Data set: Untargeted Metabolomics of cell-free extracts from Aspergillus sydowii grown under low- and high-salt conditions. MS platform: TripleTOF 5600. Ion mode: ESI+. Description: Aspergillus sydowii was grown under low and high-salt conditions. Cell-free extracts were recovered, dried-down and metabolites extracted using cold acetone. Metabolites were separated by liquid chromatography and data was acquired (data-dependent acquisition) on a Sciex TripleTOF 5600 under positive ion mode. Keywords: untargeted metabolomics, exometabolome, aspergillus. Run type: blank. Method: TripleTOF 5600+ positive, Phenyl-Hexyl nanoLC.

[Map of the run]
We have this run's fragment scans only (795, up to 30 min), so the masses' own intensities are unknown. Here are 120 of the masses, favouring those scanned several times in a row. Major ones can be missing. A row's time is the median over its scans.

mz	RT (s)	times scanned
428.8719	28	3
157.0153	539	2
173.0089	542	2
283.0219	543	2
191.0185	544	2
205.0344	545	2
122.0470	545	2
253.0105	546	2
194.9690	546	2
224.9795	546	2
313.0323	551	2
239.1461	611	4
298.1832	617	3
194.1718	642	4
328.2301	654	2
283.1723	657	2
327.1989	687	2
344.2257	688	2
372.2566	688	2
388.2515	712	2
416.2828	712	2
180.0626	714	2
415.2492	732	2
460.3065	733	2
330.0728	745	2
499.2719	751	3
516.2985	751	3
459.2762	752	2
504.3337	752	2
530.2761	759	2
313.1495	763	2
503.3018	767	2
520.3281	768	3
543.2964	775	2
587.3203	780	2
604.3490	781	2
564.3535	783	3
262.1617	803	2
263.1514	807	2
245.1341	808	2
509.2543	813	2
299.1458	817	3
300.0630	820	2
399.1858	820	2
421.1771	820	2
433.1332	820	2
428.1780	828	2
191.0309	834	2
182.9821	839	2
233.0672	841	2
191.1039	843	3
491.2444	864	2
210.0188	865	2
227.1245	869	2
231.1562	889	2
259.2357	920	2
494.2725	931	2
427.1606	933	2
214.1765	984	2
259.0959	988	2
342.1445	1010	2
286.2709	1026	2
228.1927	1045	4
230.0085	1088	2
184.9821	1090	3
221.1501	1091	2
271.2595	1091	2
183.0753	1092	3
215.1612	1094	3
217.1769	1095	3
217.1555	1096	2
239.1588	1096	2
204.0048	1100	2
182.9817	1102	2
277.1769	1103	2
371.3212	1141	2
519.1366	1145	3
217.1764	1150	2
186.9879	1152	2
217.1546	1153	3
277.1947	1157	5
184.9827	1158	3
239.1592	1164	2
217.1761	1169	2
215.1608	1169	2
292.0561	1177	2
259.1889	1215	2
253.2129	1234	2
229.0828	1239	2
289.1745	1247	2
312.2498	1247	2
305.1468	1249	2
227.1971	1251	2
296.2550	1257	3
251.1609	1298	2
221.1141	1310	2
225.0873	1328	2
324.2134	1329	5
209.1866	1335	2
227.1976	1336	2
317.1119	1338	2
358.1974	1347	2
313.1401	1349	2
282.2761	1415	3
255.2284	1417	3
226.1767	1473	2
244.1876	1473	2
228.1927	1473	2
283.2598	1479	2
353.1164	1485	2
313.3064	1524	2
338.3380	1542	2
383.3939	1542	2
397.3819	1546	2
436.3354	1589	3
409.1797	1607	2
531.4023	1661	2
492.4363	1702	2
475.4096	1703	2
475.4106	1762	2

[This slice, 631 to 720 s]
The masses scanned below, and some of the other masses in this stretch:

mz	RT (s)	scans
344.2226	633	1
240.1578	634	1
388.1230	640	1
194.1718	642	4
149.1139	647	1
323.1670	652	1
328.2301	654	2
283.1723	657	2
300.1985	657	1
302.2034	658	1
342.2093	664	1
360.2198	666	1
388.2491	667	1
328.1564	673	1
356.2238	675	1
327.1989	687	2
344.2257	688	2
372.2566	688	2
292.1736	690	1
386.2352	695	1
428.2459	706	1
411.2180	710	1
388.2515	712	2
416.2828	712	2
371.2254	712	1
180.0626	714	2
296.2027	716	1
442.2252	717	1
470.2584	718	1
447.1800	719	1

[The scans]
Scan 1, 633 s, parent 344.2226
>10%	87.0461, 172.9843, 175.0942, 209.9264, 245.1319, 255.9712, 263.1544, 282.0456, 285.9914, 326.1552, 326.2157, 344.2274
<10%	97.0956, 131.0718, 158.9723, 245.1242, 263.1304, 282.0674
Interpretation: Precursor loses H2O to 326.2157. Fragments with one fitting formula: 87.0461 C4H7O2+.

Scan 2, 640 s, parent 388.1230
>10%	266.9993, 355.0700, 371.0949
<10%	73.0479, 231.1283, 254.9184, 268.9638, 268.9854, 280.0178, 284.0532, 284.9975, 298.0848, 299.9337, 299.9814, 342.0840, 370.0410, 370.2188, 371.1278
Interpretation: Likely siloxane background ion. Estimated probability 0.95.

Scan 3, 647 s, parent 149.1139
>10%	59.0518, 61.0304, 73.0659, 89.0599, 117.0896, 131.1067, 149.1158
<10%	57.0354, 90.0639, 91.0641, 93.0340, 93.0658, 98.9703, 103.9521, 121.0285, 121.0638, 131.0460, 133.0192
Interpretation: No confident match or formula.

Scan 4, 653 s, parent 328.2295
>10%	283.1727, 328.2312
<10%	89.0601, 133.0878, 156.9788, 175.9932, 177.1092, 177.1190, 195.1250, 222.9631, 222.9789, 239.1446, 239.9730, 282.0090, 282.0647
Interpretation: Precursor loses C2H7N to 283.1727. Tentatively CCOCCOCCOCCOCCOCCOCCO (C14H30O7, [M+NH4]+). Estimated probability 0.59.
Candidates for C14H30O7 [M+NH4]+, with the chance of each: 0.59 CCOCCOCCOCCOCCOCCOCCO; 0.41 something else

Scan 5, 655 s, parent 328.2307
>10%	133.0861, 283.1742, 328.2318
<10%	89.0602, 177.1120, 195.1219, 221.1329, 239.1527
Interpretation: Precursor loses C2H7N to 283.1742. Tentatively CCOCCOCCOCCOCCOCCOCCO (C14H30O7, [M+NH4]+). Estimated probability 0.60. Class: Organooxygen compounds.
Candidates for C14H30O7 [M+NH4]+, with the chance of each: 0.60 CCOCCOCCOCCOCCOCCOCCO; 0.40 something else

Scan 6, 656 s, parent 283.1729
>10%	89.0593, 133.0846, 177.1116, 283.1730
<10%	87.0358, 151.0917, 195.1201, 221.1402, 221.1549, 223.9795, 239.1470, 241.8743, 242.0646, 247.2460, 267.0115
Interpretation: Tentative composition C12H27O7+. Estimated probability 0.80.

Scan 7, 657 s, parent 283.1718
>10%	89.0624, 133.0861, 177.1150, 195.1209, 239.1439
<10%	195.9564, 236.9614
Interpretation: Ion formula C12H27O7+; adduct and structure open. This scan alone may not settle the call.

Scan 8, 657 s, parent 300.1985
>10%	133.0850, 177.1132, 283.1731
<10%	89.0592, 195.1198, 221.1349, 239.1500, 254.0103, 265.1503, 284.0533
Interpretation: C12H26O7, seen as [M+NH4]+; assigned to Hexaethylene glycol, OCCOCCOCCOCCOCCOCCO. Estimated probability 0.95.
Candidates for C12H26O7 [M+NH4]+, with the chance of each: 0.95 Hexaethylene glycol, OCCOCCOCCOCCOCCOCCO; 0.05 something else

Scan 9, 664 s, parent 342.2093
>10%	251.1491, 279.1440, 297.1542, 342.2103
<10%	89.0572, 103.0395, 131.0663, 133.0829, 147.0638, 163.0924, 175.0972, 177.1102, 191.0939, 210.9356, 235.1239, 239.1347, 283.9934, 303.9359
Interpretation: Precursor loses C2H7N to 297.1542, C3H9NO2 to 251.1491. Tentatively CCOC(=O)COCCOCCOCCOCCOCCO or a related isomer (C14H28O8, [M+NH4]+). Estimated probability 0.50.
Candidates for C14H28O8 [M+NH4]+, with the chance of each: 0.23 CCOC(=O)COCCOCCOCCOCCOCCO; 0.77 something else

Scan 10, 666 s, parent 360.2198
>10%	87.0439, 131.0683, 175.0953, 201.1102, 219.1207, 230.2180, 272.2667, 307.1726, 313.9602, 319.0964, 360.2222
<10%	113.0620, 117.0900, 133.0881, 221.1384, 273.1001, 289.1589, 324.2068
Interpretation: Tentative composition C14H34NO9+. Another ion of the same compound would help confirm this.

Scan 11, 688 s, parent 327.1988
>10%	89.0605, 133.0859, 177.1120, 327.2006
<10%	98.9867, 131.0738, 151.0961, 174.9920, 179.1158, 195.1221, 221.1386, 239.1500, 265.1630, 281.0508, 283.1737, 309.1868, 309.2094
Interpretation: C14H30O8, seen as [M+H]+; assigned to heptaethylene glycol, OCCOCCOCCOCCOCCOCCOCCO. Estimated probability 0.96. Class: Organooxygen compounds.
Candidates for C14H30O8 [M+H]+, with the chance of each: 0.96 heptaethylene glycol, OCCOCCOCCOCCOCCOCCOCCO; 0.04 something else

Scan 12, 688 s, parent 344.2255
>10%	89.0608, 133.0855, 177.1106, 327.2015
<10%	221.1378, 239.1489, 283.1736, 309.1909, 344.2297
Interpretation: Elutes with scan 11, and the two masses fit one molecule, C14H30O8, as [M+H]+ there and [M+NH4]+ here. C14H30O8, seen as [M+NH4]+; assigned to heptaethylene glycol, OCCOCCOCCOCCOCCOCCOCCO. Estimated probability 0.97.
Candidates for C14H30O8 [M+NH4]+, with the chance of each: 0.97 heptaethylene glycol, OCCOCCOCCOCCOCCOCCOCCO; 0.03 something else

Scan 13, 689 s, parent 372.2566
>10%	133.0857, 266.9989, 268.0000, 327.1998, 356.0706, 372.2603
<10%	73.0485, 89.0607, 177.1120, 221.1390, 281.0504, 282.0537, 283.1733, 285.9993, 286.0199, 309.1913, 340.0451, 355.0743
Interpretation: Precursor loses C2H7N to 327.1998. Fragments with one fitting formula: 89.0607 C4H9O2+.

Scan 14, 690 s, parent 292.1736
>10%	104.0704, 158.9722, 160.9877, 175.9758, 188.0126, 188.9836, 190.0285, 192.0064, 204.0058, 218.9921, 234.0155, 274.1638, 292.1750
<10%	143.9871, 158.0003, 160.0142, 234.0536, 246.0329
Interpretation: Precursor loses H2O to 274.1638. Tentative composition C11H27NNaO6+. Another ion of the same compound would help confirm this. Much of the strong signal is not assigned to this ion.

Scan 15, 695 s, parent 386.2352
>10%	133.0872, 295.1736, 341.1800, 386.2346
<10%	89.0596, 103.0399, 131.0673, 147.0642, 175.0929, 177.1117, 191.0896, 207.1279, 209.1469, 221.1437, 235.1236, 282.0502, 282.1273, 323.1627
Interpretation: Precursor loses C2H7N to 341.1800, C3H9NO2 to 295.1736. Fragments with one fitting formula: 89.0596 C4H9O2+.

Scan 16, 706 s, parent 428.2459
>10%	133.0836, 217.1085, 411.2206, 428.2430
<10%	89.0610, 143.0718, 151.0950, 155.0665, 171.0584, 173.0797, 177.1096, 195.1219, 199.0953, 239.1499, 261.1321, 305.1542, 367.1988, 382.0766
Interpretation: Precursor loses NH3 to 411.2206. Ion C18H38NO10+, likely [M+NH4]+ of C18H34O10; structure open. Estimated probability 0.86.
Candidates for C18H34O10 [M+NH4]+, with the chance of each: 0.07 OCCOCCOCCOCCOCCOC1COC2C(OCCO)COC12 (in silico); 0.05 OCCOCCOCCOCCOCCOCCOC1COC2C(O)COC12 (in silico); 0.88 something else

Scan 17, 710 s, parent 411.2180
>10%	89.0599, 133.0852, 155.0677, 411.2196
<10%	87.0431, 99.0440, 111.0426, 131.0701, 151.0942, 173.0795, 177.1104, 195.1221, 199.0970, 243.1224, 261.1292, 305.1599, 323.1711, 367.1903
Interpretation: Comes out with scan 16, and the two masses fit one molecule, C18H34O10, as [M+NH4]+ there and [M+H]+ here. The ion is then C18H35O10+.
Candidates for C18H34O10 [M+H]+, with the chance of each: 0.24 bis[2-[2-(2-hydroxyethoxy)ethoxy]ethyl] hexanedioate, O=C(CCCCC(=O)OCCOCCOCCO)OCCOCCOCCO; 0.04 bis[4-hydroxy-2-(2-hydroxyethoxy)butyl] hexanedioate, O=C(CCCCC(=O)OCC(CCO)OCCO)OCC(CCO)OCCO; 0.03 CC(=O)OCCOCCOCCOCCOCCOCCOCCOC(C)=O; 0.69 something else

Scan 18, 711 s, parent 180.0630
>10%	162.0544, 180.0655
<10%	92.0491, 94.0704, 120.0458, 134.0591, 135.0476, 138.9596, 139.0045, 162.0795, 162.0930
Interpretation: Precursor loses H2O to 162.0544. Ion C9H10NO3+, likely [M+H]+ of C9H9NO3; structure open. Estimated probability 0.80.

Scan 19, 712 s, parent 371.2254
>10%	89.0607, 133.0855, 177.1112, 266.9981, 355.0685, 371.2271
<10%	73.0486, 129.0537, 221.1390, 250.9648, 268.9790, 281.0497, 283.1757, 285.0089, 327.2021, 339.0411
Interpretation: Likely siloxane background ion. Estimated probability 0.95.

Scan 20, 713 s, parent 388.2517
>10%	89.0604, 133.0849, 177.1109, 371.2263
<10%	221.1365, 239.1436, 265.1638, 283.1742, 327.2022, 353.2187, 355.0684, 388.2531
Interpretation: C16H34O9, seen as [M+NH4]+; assigned to Octaethylene glycol, OCCOCCOCCOCCOCCOCCOCCOCCO. Estimated probability 0.91.
Candidates for C16H34O9 [M+NH4]+, with the chance of each: 0.91 Octaethylene glycol, OCCOCCOCCOCCOCCOCCOCCOCCO; 0.09 something else

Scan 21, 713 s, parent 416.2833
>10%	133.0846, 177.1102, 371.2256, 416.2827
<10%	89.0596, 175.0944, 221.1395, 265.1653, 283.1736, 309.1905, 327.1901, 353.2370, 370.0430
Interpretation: Precursor loses C2H7N to 371.2256. Fragments with one fitting formula: 89.0596 C4H9O2+.

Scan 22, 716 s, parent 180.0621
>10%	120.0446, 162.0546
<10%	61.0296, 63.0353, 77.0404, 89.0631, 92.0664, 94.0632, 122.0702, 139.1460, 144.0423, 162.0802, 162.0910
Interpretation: Candidate ion formulas, none certain: C7H11NNaO3+ 0.19.

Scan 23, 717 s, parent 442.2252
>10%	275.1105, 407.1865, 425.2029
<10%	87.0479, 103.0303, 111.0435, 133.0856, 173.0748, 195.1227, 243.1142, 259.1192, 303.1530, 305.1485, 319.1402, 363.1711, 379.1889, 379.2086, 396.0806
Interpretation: Precursor loses NH3 to 425.2029, H2O + NH3 to 407.1865.

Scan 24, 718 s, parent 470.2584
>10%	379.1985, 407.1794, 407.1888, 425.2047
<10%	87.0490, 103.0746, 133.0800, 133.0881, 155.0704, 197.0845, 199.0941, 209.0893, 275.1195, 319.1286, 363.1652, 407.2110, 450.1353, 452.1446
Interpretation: Precursor loses C2H7N to 425.2047, C3H9NO2 to 379.1985. Tentative composition C20H40NO11+. Another ion of the same compound would help confirm this. Estimated probability 0.57.

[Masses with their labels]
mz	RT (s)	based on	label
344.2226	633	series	probably an ethoxylated polymer, in a series with steps of C2H4O
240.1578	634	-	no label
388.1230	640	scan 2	probably a siloxane background ion
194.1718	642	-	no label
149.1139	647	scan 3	no label
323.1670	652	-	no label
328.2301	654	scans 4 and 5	tentatively CCOCCOCCOCCOCCOCCOCCO, C14H30O7 [M+NH4]+, usually a lab contaminant
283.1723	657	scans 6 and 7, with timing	probably [M+H]+ of the molecule that gives 300.1985 (Hexaethylene glycol), usually a lab contaminant
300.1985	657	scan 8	Hexaethylene glycol, C12H26O7 [M+NH4]+, usually a lab contaminant
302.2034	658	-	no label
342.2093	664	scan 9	tentatively CCOC(=O)COCCOCCOCCOCCOCCO or an isomer, C14H28O8 [M+NH4]+, usually a lab contaminant
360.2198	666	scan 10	tentatively C14H34NO9+
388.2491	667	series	probably an ethoxylated polymer, in a series with steps of C2H4O
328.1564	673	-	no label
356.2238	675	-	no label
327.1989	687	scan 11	heptaethylene glycol, C14H30O8 [M+H]+, usually a lab contaminant
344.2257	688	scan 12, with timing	probably [M+NH4]+ of the molecule that gives 327.1989 (heptaethylene glycol), usually a lab contaminant
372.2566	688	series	probably an ethoxylated polymer, in a series with steps of C2H4O
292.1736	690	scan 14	tentatively C11H27NNaO6+ (the spectrum may be mixed)
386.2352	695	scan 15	no label
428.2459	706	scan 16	probably C18H34O10 [M+NH4]+, in a PEG-type series, so probably a contaminant
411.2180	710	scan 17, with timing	probably [M+H]+ of the molecule that gives 428.2459 (C18H34O10), in a PEG-type series, so probably a contaminant
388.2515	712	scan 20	Octaethylene glycol, C16H34O9 [M+NH4]+, usually a lab contaminant
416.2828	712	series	probably an ethoxylated polymer, in a series with steps of C2H4O
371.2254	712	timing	probably [M+H]+ of the molecule that gives 388.2515 (Octaethylene glycol), usually a lab contaminant
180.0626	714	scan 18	probably C9H9NO3 [M+H]+
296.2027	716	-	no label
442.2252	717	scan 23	no label
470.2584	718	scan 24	tentatively C20H40NO11+
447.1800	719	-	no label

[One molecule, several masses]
- At 657 s, 2 masses probably come from one molecule, Hexaethylene glycol (C12H26O7), usually a lab contaminant: 300.1985 [M+NH4]+ and 283.1723 [M+H]+.
- At 687 s, 2 masses probably come from one molecule, heptaethylene glycol (C14H30O8), usually a lab contaminant: 327.1989 [M+H]+ and 344.2257 [M+NH4]+.
- At 706 s, 2 masses probably come from one molecule, C18H34O10, in a PEG-type series, so probably a contaminant: 428.2459 [M+NH4]+ and 411.2180 [M+H]+.
- At 712 s, 2 masses probably come from one molecule, Octaethylene glycol (C16H34O9), usually a lab contaminant: 388.2515 [M+NH4]+ and 371.2254 [M+H]+.